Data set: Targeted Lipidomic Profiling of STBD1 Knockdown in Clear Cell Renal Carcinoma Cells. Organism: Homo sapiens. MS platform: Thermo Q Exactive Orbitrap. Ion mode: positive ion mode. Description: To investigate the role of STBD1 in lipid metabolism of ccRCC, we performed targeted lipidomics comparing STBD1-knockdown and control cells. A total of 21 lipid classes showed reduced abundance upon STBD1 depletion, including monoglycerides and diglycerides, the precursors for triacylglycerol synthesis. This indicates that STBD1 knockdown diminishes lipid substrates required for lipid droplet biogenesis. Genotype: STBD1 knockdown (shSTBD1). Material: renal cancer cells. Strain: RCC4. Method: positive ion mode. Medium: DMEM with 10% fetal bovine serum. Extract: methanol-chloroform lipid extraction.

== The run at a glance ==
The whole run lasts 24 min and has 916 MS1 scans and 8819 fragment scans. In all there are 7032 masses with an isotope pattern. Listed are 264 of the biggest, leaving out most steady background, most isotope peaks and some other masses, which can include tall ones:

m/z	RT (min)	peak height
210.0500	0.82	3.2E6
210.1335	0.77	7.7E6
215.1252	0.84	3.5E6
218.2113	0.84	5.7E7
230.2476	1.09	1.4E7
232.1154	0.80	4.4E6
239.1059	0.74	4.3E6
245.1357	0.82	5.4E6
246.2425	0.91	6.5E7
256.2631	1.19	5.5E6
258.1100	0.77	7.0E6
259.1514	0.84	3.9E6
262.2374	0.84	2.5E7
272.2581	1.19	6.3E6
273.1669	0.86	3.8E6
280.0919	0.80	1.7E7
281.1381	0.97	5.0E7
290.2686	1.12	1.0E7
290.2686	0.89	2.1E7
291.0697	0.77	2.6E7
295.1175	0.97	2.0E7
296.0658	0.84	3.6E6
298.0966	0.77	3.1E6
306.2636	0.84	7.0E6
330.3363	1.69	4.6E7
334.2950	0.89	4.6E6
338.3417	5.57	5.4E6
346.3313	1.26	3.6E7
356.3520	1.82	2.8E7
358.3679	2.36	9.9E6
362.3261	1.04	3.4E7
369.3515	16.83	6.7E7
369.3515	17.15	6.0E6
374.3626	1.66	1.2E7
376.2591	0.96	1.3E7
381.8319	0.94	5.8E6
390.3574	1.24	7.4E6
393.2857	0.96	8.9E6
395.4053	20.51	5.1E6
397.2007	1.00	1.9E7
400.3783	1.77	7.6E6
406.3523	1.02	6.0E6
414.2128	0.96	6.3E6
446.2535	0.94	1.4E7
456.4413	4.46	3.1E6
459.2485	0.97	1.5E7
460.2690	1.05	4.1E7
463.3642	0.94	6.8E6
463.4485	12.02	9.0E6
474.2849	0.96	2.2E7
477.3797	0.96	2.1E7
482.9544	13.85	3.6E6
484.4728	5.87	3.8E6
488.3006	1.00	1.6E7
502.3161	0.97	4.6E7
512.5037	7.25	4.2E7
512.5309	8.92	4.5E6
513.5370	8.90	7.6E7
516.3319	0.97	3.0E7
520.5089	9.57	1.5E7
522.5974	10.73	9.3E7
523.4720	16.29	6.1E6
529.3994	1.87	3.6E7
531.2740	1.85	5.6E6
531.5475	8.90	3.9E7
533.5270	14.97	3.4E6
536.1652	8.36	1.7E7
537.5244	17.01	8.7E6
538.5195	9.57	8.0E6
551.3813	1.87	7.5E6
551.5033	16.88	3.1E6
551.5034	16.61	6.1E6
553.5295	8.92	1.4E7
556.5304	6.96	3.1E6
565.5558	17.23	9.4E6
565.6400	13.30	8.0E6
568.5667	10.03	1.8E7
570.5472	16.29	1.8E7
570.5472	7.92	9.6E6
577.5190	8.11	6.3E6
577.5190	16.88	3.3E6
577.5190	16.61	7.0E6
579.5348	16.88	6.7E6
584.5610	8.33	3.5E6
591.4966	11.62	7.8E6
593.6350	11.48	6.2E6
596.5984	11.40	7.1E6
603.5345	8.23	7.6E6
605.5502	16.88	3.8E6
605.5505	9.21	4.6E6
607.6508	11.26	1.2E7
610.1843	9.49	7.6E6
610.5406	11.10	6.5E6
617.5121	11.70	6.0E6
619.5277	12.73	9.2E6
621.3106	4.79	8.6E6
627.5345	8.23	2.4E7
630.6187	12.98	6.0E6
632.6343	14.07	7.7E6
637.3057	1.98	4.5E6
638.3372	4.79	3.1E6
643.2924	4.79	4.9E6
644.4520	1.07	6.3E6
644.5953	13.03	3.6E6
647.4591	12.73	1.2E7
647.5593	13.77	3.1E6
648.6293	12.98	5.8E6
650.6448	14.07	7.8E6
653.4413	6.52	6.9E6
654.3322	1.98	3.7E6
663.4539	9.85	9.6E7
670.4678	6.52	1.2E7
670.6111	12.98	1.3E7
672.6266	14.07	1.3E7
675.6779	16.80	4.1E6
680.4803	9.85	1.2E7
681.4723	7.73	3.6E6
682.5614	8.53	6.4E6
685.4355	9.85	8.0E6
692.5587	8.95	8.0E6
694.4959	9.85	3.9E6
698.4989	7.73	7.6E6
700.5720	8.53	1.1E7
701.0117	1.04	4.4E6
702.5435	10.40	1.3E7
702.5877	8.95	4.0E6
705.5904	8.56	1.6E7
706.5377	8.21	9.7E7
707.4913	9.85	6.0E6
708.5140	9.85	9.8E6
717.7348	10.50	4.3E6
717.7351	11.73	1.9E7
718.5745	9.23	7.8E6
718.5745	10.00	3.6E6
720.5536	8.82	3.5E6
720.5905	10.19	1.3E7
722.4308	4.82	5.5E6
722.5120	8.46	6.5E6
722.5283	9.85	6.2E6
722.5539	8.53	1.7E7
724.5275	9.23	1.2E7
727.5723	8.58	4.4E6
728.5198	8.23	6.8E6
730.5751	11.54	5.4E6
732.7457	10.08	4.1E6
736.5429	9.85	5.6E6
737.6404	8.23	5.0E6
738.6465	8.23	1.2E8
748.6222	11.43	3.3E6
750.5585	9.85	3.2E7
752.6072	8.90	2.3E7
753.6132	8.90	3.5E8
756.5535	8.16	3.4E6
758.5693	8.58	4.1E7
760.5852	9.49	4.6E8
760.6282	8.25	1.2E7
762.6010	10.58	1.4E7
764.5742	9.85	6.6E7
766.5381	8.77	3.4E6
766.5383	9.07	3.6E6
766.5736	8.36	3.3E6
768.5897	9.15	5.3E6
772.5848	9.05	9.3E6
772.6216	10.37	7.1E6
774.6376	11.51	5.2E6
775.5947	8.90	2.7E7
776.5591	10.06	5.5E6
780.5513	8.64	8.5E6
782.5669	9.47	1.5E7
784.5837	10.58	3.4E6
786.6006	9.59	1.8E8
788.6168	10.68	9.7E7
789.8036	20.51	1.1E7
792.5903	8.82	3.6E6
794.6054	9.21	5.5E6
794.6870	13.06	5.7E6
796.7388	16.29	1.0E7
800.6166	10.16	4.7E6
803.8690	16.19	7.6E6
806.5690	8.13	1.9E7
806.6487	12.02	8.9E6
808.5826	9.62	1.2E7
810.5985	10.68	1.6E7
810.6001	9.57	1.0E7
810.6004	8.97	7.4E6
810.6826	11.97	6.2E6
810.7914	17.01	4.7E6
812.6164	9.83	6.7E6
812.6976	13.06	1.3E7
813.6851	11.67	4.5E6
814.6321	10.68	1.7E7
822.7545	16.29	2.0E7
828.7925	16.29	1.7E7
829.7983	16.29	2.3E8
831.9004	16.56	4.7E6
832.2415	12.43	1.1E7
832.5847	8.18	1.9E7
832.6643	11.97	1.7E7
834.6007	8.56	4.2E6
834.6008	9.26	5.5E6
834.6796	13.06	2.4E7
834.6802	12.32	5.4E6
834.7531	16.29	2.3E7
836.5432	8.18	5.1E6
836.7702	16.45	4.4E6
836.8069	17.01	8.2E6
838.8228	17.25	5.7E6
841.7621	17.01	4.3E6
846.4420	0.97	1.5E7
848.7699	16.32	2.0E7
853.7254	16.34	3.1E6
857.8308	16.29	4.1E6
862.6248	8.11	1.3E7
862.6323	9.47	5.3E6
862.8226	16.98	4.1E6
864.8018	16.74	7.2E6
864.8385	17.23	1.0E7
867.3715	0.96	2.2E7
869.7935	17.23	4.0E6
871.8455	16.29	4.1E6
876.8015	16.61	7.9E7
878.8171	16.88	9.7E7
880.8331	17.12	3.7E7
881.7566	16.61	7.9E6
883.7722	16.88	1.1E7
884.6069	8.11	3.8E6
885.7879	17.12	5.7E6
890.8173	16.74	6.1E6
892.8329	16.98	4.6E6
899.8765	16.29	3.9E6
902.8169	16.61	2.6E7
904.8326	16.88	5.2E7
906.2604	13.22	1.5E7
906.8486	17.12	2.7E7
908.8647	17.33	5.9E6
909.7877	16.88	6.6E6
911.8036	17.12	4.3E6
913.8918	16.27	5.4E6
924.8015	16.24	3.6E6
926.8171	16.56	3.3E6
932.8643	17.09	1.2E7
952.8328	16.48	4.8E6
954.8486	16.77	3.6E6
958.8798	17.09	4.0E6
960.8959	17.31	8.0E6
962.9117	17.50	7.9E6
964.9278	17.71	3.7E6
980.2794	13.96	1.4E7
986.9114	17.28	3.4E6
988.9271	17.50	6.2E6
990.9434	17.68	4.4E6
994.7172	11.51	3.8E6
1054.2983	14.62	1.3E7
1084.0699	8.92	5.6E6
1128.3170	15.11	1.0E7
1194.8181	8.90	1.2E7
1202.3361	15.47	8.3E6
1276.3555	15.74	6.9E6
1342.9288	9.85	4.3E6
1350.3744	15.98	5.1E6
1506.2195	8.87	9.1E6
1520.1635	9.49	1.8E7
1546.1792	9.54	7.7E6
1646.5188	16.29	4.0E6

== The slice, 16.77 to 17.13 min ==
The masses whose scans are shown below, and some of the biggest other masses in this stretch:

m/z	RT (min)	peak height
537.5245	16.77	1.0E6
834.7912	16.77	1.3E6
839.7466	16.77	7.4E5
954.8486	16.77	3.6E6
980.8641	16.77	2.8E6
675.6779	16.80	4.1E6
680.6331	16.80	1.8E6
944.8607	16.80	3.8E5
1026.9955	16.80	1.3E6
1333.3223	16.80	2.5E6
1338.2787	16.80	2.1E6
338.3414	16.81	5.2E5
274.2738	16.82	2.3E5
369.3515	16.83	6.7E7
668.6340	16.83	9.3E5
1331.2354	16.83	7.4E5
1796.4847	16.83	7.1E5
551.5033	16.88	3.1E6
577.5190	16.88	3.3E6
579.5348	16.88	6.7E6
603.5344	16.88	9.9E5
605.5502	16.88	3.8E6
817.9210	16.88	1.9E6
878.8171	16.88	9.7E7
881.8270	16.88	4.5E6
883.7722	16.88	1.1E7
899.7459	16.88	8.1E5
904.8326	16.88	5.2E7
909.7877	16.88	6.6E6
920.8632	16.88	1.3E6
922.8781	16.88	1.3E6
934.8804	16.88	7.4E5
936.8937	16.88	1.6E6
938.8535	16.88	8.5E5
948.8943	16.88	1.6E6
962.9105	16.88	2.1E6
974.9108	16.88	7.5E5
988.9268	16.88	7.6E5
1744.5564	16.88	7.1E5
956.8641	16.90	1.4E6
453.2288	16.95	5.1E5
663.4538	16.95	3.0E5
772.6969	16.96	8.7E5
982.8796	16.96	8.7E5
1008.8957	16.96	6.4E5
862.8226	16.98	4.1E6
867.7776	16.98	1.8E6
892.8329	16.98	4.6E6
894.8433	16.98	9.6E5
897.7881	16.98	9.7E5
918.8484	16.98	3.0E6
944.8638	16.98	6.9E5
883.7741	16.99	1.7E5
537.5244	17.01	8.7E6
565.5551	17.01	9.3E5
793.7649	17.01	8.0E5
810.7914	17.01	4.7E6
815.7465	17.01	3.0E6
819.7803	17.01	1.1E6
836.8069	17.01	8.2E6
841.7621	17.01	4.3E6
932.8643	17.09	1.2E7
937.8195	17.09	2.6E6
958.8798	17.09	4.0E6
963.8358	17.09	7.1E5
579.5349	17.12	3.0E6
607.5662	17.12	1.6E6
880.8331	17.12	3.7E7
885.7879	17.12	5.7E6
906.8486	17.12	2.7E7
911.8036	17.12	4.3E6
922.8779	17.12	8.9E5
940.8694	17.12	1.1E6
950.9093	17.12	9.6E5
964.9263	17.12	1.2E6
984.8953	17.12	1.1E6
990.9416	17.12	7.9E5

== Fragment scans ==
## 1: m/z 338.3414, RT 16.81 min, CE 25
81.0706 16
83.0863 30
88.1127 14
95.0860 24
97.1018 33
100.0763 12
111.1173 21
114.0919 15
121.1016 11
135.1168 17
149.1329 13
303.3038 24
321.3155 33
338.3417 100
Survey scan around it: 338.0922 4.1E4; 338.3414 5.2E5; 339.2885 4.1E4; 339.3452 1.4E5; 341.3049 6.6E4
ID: Ion C22H44NO+, likely [M+H]+ of C22H43NO; structure open.
Assigned peaks: m/z 81.0706 C6H9+ | m/z 83.0863 C6H11+ | m/z 88.1127 C5H14N+ | m/z 95.0860 C7H11+ | m/z 97.1018 C7H13+ | m/z 100.0763 C5H10NO+ | m/z 111.1173 C8H15+ | m/z 114.0919 C6H12NO+ | m/z 121.1016 C9H13+ | m/z 135.1168 C10H15+ | m/z 149.1329 C11H17+ | m/z 338.3417 C22H44NO+ precursor

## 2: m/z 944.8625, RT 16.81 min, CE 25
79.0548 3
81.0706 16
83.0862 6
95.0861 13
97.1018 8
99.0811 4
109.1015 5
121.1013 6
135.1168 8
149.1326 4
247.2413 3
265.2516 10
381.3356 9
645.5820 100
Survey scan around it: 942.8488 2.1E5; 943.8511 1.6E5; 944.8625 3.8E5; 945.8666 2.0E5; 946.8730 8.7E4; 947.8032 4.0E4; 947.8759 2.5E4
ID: Ion formula C60H114NO6+; adduct and structure open.

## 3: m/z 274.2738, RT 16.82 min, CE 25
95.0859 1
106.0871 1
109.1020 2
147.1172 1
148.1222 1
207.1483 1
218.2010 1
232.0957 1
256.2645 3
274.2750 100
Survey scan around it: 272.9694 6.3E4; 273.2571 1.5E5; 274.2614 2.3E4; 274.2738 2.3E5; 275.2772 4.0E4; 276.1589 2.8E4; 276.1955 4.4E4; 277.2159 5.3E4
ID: Ion formula C16H36NO2+; adduct and structure open.
Possible structures for C16H35NO2 [M+H]+ (probability): Lauryldiethanolamine, CCCCCCCCCCCCN(CCO)CCO 0.47 | none of these 0.53
Assigned peaks: m/z 95.0859 C7H11+ | m/z 106.0871 C4H12NO2+ | m/z 109.1020 C8H13+ | m/z 256.2645 C16H34NO+ | m/z 274.2750 C16H36NO2+ precursor

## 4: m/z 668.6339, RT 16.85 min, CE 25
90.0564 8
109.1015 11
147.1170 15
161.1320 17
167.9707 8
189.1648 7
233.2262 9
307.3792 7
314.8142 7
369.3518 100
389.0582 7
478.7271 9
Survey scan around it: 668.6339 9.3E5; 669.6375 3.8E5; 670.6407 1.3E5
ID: [M+NH4]+ of CE 18:1, C45H78O2 (rule-based lipid annotation).
Assigned peaks: m/z 90.0564 C3H8NO2+ | m/z 109.1015 C8H13+ | m/z 147.1170 C11H15+ | m/z 189.1648 C14H21+

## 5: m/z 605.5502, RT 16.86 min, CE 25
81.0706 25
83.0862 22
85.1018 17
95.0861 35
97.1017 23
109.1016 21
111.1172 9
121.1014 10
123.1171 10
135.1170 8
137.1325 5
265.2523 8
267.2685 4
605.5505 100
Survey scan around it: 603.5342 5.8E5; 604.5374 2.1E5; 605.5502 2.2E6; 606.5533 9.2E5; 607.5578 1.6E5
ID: Ion formula C39H73O4+; adduct and structure open.
Assigned peaks: m/z 81.0706 C6H9+ | m/z 83.0862 C6H11+ | m/z 85.1018 C6H13+ | m/z 95.0861 C7H11+ | m/z 97.1017 C7H13+ | m/z 109.1016 C8H13+ | m/z 111.1172 C8H15+ | m/z 121.1014 C9H13+ | m/z 123.1171 C9H15+ | m/z 135.1170 C10H15+ | m/z 137.1325 C10H17+ | m/z 605.5505 C39H73O4+ precursor

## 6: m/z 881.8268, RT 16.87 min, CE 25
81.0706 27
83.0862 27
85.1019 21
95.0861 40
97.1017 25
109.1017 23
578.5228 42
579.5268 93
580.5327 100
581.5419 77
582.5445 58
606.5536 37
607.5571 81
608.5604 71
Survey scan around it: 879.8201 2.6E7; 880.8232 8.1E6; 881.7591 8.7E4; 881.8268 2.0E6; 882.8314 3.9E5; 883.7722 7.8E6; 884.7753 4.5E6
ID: Ion formula C54H109N2O6+; adduct and structure open. This ion alone may not settle the call.
Assigned peaks: m/z 81.0706 C6H9+ | m/z 83.0862 C6H11+ | m/z 85.1019 C6H13+ | m/z 95.0861 C7H11+ | m/z 97.1017 C7H13+ | m/z 109.1017 C8H13+ | m/z 580.5327 C36H70NO4+

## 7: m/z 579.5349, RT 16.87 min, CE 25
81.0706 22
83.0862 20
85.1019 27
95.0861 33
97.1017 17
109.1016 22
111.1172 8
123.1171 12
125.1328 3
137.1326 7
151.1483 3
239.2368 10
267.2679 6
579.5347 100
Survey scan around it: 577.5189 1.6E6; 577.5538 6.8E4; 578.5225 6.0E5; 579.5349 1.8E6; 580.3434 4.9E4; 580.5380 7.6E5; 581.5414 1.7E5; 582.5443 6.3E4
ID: Ion formula C37H71O4+; adduct and structure open.
Assigned peaks: m/z 81.0706 C6H9+ | m/z 83.0862 C6H11+ | m/z 85.1019 C6H13+ | m/z 95.0861 C7H11+ | m/z 97.1017 C7H13+ | m/z 109.1016 C8H13+ | m/z 111.1172 C8H15+ | m/z 123.1171 C9H15+ | m/z 125.1328 C9H17+ | m/z 137.1326 C10H17+ | m/z 151.1483 C11H19+ | m/z 579.5347 C37H71O4+ precursor

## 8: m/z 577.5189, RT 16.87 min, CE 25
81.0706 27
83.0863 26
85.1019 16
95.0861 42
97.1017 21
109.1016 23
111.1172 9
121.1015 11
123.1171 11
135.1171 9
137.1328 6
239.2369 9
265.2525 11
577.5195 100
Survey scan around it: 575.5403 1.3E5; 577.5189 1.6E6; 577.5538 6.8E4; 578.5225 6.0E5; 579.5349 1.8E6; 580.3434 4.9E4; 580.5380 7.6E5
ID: Ion formula C37H69O4+; adduct and structure open.
Assigned peaks: m/z 81.0706 C6H9+ | m/z 83.0863 C6H11+ | m/z 85.1019 C6H13+ | m/z 95.0861 C7H11+ | m/z 97.1017 C7H13+ | m/z 109.1016 C8H13+ | m/z 111.1172 C8H15+ | m/z 121.1015 C9H13+ | m/z 123.1171 C9H15+ | m/z 135.1171 C10H15+ | m/z 137.1328 C10H17+ | m/z 577.5195 C37H69O4+ precursor

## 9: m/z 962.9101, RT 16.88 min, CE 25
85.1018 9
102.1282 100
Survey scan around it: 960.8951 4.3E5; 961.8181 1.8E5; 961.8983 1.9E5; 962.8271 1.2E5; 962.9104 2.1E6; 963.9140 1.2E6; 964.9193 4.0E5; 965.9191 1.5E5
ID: Ion formula C61H120NO6+; adduct and structure open.
Assigned peaks: m/z 85.1018 C6H13+

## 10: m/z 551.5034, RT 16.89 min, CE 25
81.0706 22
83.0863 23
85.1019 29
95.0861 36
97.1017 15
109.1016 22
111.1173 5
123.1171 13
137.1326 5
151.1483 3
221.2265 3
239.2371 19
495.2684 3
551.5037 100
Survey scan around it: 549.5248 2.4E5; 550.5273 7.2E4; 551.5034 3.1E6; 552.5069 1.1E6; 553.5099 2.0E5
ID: Best ion formula, uncertain: C35H67O4+.
Assigned peaks: m/z 81.0706 C6H9+ | m/z 83.0863 C6H11+ | m/z 85.1019 C6H13+ | m/z 95.0861 C7H11+ | m/z 97.1017 C7H13+ | m/z 109.1016 C8H13+ | m/z 111.1173 C8H15+ | m/z 123.1171 C9H15+ | m/z 137.1326 C10H17+ | m/z 151.1483 C11H19+ | m/z 221.2265 C16H29+ | m/z 551.5037 C35H67O4+ precursor

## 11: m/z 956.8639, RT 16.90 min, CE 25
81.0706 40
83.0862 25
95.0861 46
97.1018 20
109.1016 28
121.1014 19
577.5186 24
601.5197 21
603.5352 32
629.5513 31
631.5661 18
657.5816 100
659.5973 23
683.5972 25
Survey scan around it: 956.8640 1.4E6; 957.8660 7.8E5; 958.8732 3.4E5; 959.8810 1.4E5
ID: [M+NH4]+ of TG 58:4, C61H110O6 (rule-based lipid annotation).
Assigned peaks: m/z 81.0706 C6H9+ | m/z 83.0862 C6H11+ | m/z 95.0861 C7H11+ | m/z 97.1018 C7H13+ | m/z 109.1016 C8H13+ | m/z 121.1014 C9H13+ | m/z 629.5513 C41H73O4+

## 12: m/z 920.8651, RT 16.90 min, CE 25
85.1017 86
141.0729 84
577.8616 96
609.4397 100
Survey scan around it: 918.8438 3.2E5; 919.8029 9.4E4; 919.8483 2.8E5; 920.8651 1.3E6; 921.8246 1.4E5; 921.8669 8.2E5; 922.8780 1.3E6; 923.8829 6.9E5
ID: Best ion formula, uncertain: C58H114NO6+.

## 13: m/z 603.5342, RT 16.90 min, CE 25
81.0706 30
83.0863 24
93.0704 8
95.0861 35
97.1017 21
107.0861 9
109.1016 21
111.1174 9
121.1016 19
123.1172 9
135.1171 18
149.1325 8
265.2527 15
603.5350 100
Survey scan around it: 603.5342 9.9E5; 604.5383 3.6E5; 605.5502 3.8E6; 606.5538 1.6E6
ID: Ion formula C39H71O4+; adduct and structure open.
Assigned peaks: m/z 81.0706 C6H9+ | m/z 83.0863 C6H11+ | m/z 93.0704 C7H9+ | m/z 95.0861 C7H11+ | m/z 97.1017 C7H13+ | m/z 107.0861 C8H11+ | m/z 109.1016 C8H13+ | m/z 111.1174 C8H15+ | m/z 121.1016 C9H13+ | m/z 123.1172 C9H15+ | m/z 135.1171 C10H15+ | m/z 149.1325 C11H17+ | m/z 603.5350 C39H71O4+ precursor

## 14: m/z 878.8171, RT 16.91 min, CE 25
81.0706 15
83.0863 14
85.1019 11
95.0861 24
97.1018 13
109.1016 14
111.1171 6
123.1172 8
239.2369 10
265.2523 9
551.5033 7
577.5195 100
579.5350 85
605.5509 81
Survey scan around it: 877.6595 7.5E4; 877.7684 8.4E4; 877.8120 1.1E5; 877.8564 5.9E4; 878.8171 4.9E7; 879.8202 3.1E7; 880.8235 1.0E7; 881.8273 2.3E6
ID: Level 3: TG 52:1 | C55H104O6 | [M+NH4]+. Sum composition; the individual chains are not resolved.
Assigned peaks: m/z 81.0706 C6H9+ | m/z 83.0863 C6H11+ | m/z 85.1019 C6H13+ | m/z 95.0861 C7H11+ | m/z 97.1018 C7H13+ | m/z 109.1016 C8H13+ | m/z 111.1171 C8H15+ | m/z 123.1172 C9H15+

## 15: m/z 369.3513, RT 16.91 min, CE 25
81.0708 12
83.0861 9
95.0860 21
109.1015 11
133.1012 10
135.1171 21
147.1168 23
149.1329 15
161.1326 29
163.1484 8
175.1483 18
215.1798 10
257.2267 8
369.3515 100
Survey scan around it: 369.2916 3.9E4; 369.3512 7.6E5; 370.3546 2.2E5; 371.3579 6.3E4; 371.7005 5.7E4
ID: Tentatively 5-beta-cholestan-3-beta,6-beta-diol, CC(C)CCCC(C)C1CCC2C3CC(O)C4CC(O)CCC4(C)C3CCC12C or a related isomer (C27H48O2, [M+H-2H2O]+). Likely class: Steroids and steroid derivatives.
Assigned peaks: m/z 81.0708 C6H9+ | m/z 83.0861 C6H11+ | m/z 95.0860 C7H11+ | m/z 109.1015 C8H13+ | m/z 133.1012 C10H13+ | m/z 135.1171 C10H15+ | m/z 147.1168 C11H15+ | m/z 149.1329 C11H17+ | m/z 161.1326 C12H17+ | m/z 163.1484 C12H19+ | m/z 175.1483 C13H19+ | m/z 215.1798 C16H23+ | m/z 257.2267 C19H29+ | m/z 369.3515 C27H45+ precursor

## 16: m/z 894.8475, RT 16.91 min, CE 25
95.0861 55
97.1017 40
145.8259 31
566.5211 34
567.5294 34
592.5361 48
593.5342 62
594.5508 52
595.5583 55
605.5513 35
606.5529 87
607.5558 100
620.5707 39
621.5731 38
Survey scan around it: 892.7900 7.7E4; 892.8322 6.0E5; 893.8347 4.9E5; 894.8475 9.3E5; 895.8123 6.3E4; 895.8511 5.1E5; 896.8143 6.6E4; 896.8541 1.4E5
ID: Ion formula C56H112NO6+; adduct and structure open.

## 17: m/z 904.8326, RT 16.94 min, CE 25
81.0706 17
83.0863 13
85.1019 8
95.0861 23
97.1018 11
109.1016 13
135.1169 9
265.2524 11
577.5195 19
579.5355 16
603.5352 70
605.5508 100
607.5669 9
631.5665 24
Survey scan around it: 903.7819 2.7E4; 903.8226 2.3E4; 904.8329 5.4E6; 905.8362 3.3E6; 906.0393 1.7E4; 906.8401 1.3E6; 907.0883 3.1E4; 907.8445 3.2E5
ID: Level 3: TG 54:2 | C57H106O6 | [M+NH4]+.
Assigned peaks: m/z 81.0706 C6H9+ | m/z 83.0863 C6H11+ | m/z 85.1019 C6H13+ | m/z 95.0861 C7H11+ | m/z 97.1018 C7H13+ | m/z 109.1016 C8H13+ | m/z 135.1169 C10H15+ | m/z 579.5355 C37H71O4+ | m/z 607.5669 C39H75O4+

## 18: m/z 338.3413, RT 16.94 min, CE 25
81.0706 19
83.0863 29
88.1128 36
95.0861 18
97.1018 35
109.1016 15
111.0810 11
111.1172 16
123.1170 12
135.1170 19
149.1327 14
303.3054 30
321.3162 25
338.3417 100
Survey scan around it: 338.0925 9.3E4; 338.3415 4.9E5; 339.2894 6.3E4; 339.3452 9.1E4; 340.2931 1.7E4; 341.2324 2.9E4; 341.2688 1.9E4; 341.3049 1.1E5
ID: Ion C22H44NO+, likely [M+H]+ of C22H43NO; structure open.
Assigned peaks: m/z 81.0706 C6H9+ | m/z 83.0863 C6H11+ | m/z 88.1128 C5H14N+ | m/z 95.0861 C7H11+ | m/z 97.1018 C7H13+ | m/z 109.1016 C8H13+ | m/z 111.0810 C7H11O+ | m/z 111.1172 C8H15+ | m/z 123.1170 C9H15+ | m/z 135.1170 C10H15+ | m/z 149.1327 C11H17+ | m/z 303.3054 C22H39+ | m/z 321.3162 C22H41O+ | m/z 338.3417 C22H44NO+ precursor

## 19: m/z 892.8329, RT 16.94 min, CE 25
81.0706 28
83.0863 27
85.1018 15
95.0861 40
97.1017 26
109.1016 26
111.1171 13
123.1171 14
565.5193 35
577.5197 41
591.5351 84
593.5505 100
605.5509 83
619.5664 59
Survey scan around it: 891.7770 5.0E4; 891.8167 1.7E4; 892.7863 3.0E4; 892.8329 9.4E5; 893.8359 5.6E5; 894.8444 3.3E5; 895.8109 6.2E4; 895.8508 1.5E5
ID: [M+NH4]+ of TG 53:1, C56H106O6 (rule-based lipid annotation).
Assigned peaks: m/z 81.0706 C6H9+ | m/z 83.0863 C6H11+ | m/z 85.1018 C6H13+ | m/z 95.0861 C7H11+ | m/z 97.1017 C7H13+ | m/z 109.1016 C8H13+ | m/z 111.1171 C8H15+ | m/z 123.1171 C9H15+

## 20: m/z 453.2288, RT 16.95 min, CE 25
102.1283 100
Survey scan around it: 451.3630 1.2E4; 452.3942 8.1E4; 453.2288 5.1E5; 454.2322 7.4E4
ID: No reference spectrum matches. Tentative formulas, best first: C28H29N4O2+, score 0.54. Top candidate: [M+H]+ of C28H28N4O2. By mass alone: 102.1283 C6H16N+.

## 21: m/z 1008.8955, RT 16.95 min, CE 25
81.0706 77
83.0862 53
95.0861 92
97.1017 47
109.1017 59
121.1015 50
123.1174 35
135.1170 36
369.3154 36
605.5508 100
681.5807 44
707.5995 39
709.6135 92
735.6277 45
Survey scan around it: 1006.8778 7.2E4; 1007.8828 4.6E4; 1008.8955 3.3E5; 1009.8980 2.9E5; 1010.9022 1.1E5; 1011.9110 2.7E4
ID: [M+NH4]+ of TG 62:6, C65H114O6 (rule-based lipid annotation).
Assigned peaks: m/z 81.0706 C6H9+ | m/z 83.0862 C6H11+ | m/z 95.0861 C7H11+ | m/z 97.1017 C7H13+ | m/z 109.1017 C8H13+ | m/z 121.1015 C9H13+ | m/z 123.1174 C9H15+ | m/z 135.1170 C10H15+ | m/z 707.5995 C47H79O4+

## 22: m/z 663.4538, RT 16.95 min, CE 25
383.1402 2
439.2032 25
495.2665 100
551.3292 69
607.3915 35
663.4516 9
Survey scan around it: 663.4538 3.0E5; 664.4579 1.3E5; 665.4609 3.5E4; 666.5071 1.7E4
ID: Likely Tris(2,4-di-tert-butylphenyl)phosphate, CC(C)(C)c1ccc(OP(=O)(Oc2ccc(C(C)(C)C)cc2C(C)(C)C)Oc2ccc(C(C)(C)C)cc2C(C)(C)C)c(C(C)(C)C)c1 (C42H63O4P, [M+H]+).

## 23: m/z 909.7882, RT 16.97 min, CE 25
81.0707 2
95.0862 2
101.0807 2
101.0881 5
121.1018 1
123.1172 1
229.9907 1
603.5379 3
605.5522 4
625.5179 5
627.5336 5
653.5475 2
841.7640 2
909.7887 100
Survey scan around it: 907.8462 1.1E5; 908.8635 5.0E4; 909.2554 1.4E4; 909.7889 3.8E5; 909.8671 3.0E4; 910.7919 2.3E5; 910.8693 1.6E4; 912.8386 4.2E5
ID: Elutes with scan 17, and the two masses fit one molecule, C57H106O6, as [M+NH4]+ there and [M+Na]+ here. So this ion is probably C57H106NaO6+.
Assigned peaks: m/z 81.0707 C6H9+ | m/z 95.0862 C7H11+ | m/z 121.1018 C9H13+ | m/z 123.1172 C9H15+ | m/z 603.5379 C39H71O4+ | m/z 625.5179 C39H70NaO4+ | m/z 627.5336 C39H72NaO4+ | m/z 841.7640 C53H102NaO5+ | m/z 909.7887 C57H106NaO6+ precursor

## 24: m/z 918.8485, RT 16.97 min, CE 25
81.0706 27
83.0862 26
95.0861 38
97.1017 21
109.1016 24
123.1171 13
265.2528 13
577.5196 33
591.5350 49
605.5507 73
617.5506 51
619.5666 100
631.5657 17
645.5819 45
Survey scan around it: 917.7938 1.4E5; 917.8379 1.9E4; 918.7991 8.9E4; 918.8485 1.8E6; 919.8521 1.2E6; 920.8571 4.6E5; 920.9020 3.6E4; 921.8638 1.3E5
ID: Lipid: TG 55:2 (C58H108O6, [M+NH4]+).
Assigned peaks: m/z 81.0706 C6H9+ | m/z 83.0862 C6H11+ | m/z 95.0861 C7H11+ | m/z 97.1017 C7H13+ | m/z 109.1016 C8H13+ | m/z 123.1171 C9H15+

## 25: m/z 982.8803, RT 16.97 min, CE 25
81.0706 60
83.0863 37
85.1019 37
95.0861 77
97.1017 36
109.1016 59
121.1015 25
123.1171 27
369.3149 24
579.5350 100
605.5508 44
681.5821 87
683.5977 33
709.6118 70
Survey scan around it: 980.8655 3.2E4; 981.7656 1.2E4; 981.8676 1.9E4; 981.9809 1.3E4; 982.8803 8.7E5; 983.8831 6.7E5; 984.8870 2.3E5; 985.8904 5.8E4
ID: Lipid: TG 60:5 (C63H112O6, [M+NH4]+).
Assigned peaks: m/z 81.0706 C6H9+ | m/z 83.0863 C6H11+ | m/z 85.1019 C6H13+ | m/z 95.0861 C7H11+ | m/z 97.1017 C7H13+ | m/z 109.1016 C8H13+ | m/z 121.1015 C9H13+ | m/z 123.1171 C9H15+

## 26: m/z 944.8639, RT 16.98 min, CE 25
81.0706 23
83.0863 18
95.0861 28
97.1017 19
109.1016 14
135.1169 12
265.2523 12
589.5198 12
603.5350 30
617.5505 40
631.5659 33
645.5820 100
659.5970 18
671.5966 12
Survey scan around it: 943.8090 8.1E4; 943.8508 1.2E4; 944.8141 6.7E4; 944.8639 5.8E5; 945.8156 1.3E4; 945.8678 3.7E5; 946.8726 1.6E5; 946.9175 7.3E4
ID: Lipid: TG 57:3 (C60H110O6, [M+NH4]+).
Assigned peaks: m/z 81.0706 C6H9+ | m/z 83.0863 C6H11+ | m/z 95.0861 C7H11+ | m/z 97.1017 C7H13+ | m/z 109.1016 C8H13+ | m/z 135.1169 C10H15+

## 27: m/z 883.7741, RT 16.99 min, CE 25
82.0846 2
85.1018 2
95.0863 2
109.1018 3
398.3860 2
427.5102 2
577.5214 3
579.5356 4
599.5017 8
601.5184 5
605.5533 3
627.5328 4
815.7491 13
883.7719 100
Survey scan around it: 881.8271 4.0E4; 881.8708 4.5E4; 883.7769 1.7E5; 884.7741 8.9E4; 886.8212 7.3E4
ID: Ion C55H104NaO6+, likely [M+Na]+ of C55H104O6; structure open. This scan alone may not settle the call.
Assigned peaks: m/z 85.1018 C6H13+ | m/z 95.0863 C7H11+ | m/z 109.1018 C8H13+ | m/z 601.5184 C37H70NaO4+ | m/z 605.5533 C39H73O4+ | m/z 815.7491 C51H100NaO5+ | m/z 883.7719 C55H104NaO6+ precursor

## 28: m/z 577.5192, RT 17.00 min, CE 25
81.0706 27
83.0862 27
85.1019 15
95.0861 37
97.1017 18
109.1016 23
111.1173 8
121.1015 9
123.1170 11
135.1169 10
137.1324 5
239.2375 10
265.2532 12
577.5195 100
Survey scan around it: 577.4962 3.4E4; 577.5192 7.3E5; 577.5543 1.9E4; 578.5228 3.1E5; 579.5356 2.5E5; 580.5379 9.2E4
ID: Ion formula C37H69O4+; adduct and structure open.
Assigned peaks: m/z 81.0706 C6H9+ | m/z 83.0862 C6H11+ | m/z 85.1019 C6H13+ | m/z 95.0861 C7H11+ | m/z 97.1017 C7H13+ | m/z 109.1016 C8H13+ | m/z 111.1173 C8H15+ | m/z 121.1015 C9H13+ | m/z 123.1170 C9H15+ | m/z 135.1169 C10H15+ | m/z 137.1324 C10H17+ | m/z 239.2375 C16H31O+ | m/z 265.2532 C18H33O+ | m/z 577.5195 C37H69O4+ precursor

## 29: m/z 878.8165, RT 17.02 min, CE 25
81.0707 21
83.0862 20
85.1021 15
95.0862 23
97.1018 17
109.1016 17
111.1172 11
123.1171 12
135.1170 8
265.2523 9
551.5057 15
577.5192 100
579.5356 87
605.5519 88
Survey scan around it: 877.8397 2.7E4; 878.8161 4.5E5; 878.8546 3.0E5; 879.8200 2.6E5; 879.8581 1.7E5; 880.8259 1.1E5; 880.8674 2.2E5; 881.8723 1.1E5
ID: Lipid: TG 52:1 (C55H104O6, [M+NH4]+).
Assigned peaks: m/z 81.0707 C6H9+ | m/z 83.0862 C6H11+ | m/z 85.1021 C6H13+ | m/z 95.0862 C7H11+ | m/z 97.1018 C7H13+ | m/z 109.1016 C8H13+ | m/z 111.1172 C8H15+ | m/z 123.1171 C9H15+ | m/z 135.1170 C10H15+ | m/z 551.5057 C35H67O4+ | m/z 579.5356 C37H71O4+ | m/z 605.5519 C39H73O4+

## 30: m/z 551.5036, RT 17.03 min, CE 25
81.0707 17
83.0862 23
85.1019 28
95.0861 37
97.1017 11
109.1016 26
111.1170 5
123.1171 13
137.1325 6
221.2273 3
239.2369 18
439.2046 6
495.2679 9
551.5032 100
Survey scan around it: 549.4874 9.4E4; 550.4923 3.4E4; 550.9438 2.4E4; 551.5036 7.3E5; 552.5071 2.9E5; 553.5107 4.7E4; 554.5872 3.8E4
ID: Ion formula C35H67O4+; adduct and structure open. Likely class: Glycerolipids.
Assigned peaks: m/z 81.0707 C6H9+ | m/z 83.0862 C6H11+ | m/z 85.1019 C6H13+ | m/z 95.0861 C7H11+ | m/z 97.1017 C7H13+ | m/z 109.1016 C8H13+ | m/z 111.1170 C8H15+ | m/z 123.1171 C9H15+ | m/z 137.1325 C10H17+ | m/z 221.2273 C16H29+ | m/z 551.5032 C35H67O4+ precursor

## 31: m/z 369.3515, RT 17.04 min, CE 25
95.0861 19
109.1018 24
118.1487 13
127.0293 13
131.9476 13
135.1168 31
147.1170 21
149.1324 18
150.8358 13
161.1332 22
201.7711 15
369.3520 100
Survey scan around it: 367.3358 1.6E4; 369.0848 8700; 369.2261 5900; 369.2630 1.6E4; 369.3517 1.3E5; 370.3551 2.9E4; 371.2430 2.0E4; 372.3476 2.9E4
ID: Best ion formula, uncertain: C27H45+.
Possible structures (probability): CC(C)=CCCC(C)C1CCC2C3CC=C4CCCCC4(C)C3CCC12C as [M+H]+ 0.09 | Cholesterol, CC(C)CCCC(C)C1CCC2C3CC=C4CC(O)CCC4(C)C3CCC12C as [M+H-H2O]+ 0.05 | CC1=CCC2(C)C(=CCC3C2CCC2(C)C(CCCCC(C)C)CCC32)C1 as [M+H]+ 0.04 | none of these 0.82
Assigned peaks: m/z 95.0861 C7H11+ | m/z 109.1018 C8H13+ | m/z 135.1168 C10H15+ | m/z 147.1170 C11H15+ | m/z 149.1324 C11H17+ | m/z 161.1332 C12H17+ | m/z 369.3520 C27H45+ precursor

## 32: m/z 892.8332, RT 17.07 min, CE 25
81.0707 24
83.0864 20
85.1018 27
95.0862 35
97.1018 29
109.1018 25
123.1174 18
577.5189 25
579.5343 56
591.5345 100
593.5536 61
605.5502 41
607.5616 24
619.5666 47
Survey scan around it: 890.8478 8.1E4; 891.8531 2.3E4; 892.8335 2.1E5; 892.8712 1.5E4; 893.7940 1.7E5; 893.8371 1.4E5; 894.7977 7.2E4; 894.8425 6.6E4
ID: Level 3: TG 53:1 | C56H106O6 | [M+NH4]+.
Assigned peaks: m/z 81.0707 C6H9+ | m/z 83.0864 C6H11+ | m/z 85.1018 C6H13+ | m/z 95.0862 C7H11+ | m/z 97.1018 C7H13+ | m/z 109.1018 C8H13+ | m/z 123.1174 C9H15+ | m/z 593.5536 C38H73O4+

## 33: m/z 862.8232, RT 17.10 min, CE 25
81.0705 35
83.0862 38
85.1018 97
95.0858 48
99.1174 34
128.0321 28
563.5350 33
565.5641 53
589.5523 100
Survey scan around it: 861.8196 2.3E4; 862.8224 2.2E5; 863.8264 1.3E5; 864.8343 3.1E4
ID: Ion formula C55H108NO5+; adduct and structure open.
Assigned peaks: m/z 81.0705 C6H9+ | m/z 83.0862 C6H11+ | m/z 85.1018 C6H13+ | m/z 95.0858 C7H11+ | m/z 99.1174 C7H15+

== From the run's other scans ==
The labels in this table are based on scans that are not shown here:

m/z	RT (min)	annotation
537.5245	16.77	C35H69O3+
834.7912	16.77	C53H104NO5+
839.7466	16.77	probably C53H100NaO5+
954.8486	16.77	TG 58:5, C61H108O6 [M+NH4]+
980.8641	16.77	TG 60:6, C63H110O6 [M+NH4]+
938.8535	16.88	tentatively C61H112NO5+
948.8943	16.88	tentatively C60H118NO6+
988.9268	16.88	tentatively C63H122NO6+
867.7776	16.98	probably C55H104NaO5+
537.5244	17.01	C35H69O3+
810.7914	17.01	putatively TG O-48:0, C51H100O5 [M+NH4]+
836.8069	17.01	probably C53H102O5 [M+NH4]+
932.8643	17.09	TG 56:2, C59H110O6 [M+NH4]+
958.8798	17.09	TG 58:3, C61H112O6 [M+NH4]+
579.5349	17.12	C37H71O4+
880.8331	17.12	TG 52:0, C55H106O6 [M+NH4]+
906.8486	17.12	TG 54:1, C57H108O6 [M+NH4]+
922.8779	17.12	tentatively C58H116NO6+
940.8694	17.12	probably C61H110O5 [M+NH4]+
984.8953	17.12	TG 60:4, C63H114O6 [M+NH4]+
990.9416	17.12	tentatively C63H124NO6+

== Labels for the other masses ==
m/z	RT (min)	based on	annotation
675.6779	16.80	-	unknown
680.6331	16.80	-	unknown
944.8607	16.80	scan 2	probably C60H114NO6+
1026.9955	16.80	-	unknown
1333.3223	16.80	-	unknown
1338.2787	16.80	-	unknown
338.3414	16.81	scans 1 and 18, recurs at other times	probably C22H43NO [M+H]+ (perhaps background, or a peak's tail)
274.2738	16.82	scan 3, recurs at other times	C16H36NO2+ (perhaps background, or a peak's tail)
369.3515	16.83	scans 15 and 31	tentatively 5-beta-cholestan-3-beta,6-beta-diol or an isomer, C27H48O2 [M+H-2H2O]+
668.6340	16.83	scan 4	CE 18:1, C45H78O2 [M+NH4]+
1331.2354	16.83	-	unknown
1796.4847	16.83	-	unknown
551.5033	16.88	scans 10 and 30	tentatively C35H67O4+
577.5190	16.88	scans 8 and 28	C37H69O4+
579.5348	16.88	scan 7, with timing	C37H71O4+, probably an in-source fragment of the molecule that gives 904.8326 (TG 54:2)
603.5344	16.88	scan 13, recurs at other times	C39H71O4+ (perhaps background, or a peak's tail)
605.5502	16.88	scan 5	C39H73O4+
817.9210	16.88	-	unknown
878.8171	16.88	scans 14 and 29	TG 52:1, C55H104O6 [M+NH4]+
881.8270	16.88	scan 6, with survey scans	probably an isotope peak of 878.8171, and not the ion that its scan alone suggests
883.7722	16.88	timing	probably [M+Na]+ of the molecule that gives 878.8171 (TG 52:1)
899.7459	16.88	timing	probably [M+K]+ of the molecule that gives 878.8171 (TG 52:1)
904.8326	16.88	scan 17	TG 54:2, C57H106O6 [M+NH4]+
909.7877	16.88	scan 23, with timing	probably [M+Na]+ of the molecule that gives 904.8326 (TG 54:2)
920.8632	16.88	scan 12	tentatively C58H114NO6+
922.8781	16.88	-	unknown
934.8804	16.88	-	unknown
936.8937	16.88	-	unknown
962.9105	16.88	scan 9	C61H120NO6+
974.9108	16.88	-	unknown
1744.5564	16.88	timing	probably [2M+Na]+ of the molecule that gives 878.8171 (TG 52:1)
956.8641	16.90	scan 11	TG 58:4, C61H110O6 [M+NH4]+
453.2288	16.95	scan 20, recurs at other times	unknown (perhaps background, or a peak's tail)
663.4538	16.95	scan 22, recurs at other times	likely Tris(2,4-di-tert-butylphenyl)phosphate, C42H63O4P [M+H]+, usually a lab contaminant (perhaps background, or a peak's tail)
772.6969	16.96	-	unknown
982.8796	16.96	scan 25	TG 60:5, C63H112O6 [M+NH4]+
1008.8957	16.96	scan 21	TG 62:6, C65H114O6 [M+NH4]+
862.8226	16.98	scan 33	C55H108NO5+
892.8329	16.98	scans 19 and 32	TG 53:1, C56H106O6 [M+NH4]+
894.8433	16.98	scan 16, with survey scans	probably an isotope peak of 892.8329, and not the ion that its scan alone suggests
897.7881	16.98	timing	probably [M+Na]+ of the molecule that gives 892.8329 (TG 53:1)
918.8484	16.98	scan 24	TG 55:2, C58H108O6 [M+NH4]+
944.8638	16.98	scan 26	TG 57:3, C60H110O6 [M+NH4]+
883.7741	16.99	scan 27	probably C55H104O6 [M+Na]+
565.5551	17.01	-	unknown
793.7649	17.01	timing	probably [M+H]+ of the molecule that gives 810.7914 (putatively TG O-48:0)
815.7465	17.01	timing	probably [M+Na]+ of the molecule that gives 810.7914 (putatively TG O-48:0)
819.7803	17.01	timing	probably [M+H]+ of the molecule that gives 836.8069 (C53H102O5)
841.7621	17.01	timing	probably [M+Na]+ of the molecule that gives 836.8069 (C53H102O5)
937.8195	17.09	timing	probably [M+Na]+ of the molecule that gives 932.8643 (TG 56:2)
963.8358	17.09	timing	probably [M+Na]+ of the molecule that gives 958.8798 (TG 58:3)
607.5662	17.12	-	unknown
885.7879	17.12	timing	probably [M+Na]+ of the molecule that gives 880.8331 (TG 52:0)
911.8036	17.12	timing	probably [M+Na]+ of the molecule that gives 906.8486 (TG 54:1)
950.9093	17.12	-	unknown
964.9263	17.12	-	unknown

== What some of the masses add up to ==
- At 16.88 min, 4 masses probably come from one molecule, TG 52:1 (C55H104O6): 878.8171 [M+NH4]+, 883.7722 [M+Na]+, 899.7459 [M+K]+ and 1744.5564 [2M+Na]+.
- At 16.88 min, 3 masses probably come from one molecule, TG 54:2 (C57H106O6): 904.8326 [M+NH4]+, 909.7877 [M+Na]+ and 579.5348 fragment.
- At 16.98 min, 2 masses probably come from one molecule, TG 53:1 (C56H106O6): 892.8329 [M+NH4]+ and 897.7881 [M+Na]+.
- At 17.01 min, 3 masses probably come from one molecule, putatively TG O-48:0 (C51H100O5): 810.7914 [M+NH4]+, 793.7649 [M+H]+ and 815.7465 [M+Na]+.
- At 17.01 min, 3 masses probably come from one molecule, C53H102O5: 836.8069 [M+NH4]+, 819.7803 [M+H]+ and 841.7621 [M+Na]+.
- At 17.09 min, 2 masses probably come from one molecule, TG 56:2 (C59H110O6): 932.8643 [M+NH4]+ and 937.8195 [M+Na]+.
- At 17.09 min, 2 masses probably come from one molecule, TG 58:3 (C61H112O6): 958.8798 [M+NH4]+ and 963.8358 [M+Na]+.
- At 17.12 min, 2 masses probably come from one molecule, TG 52:0 (C55H106O6): 880.8331 [M+NH4]+ and 885.7879 [M+Na]+.
- At 17.12 min, 2 masses probably come from one molecule, TG 54:1 (C57H108O6): 906.8486 [M+NH4]+ and 911.8036 [M+Na]+.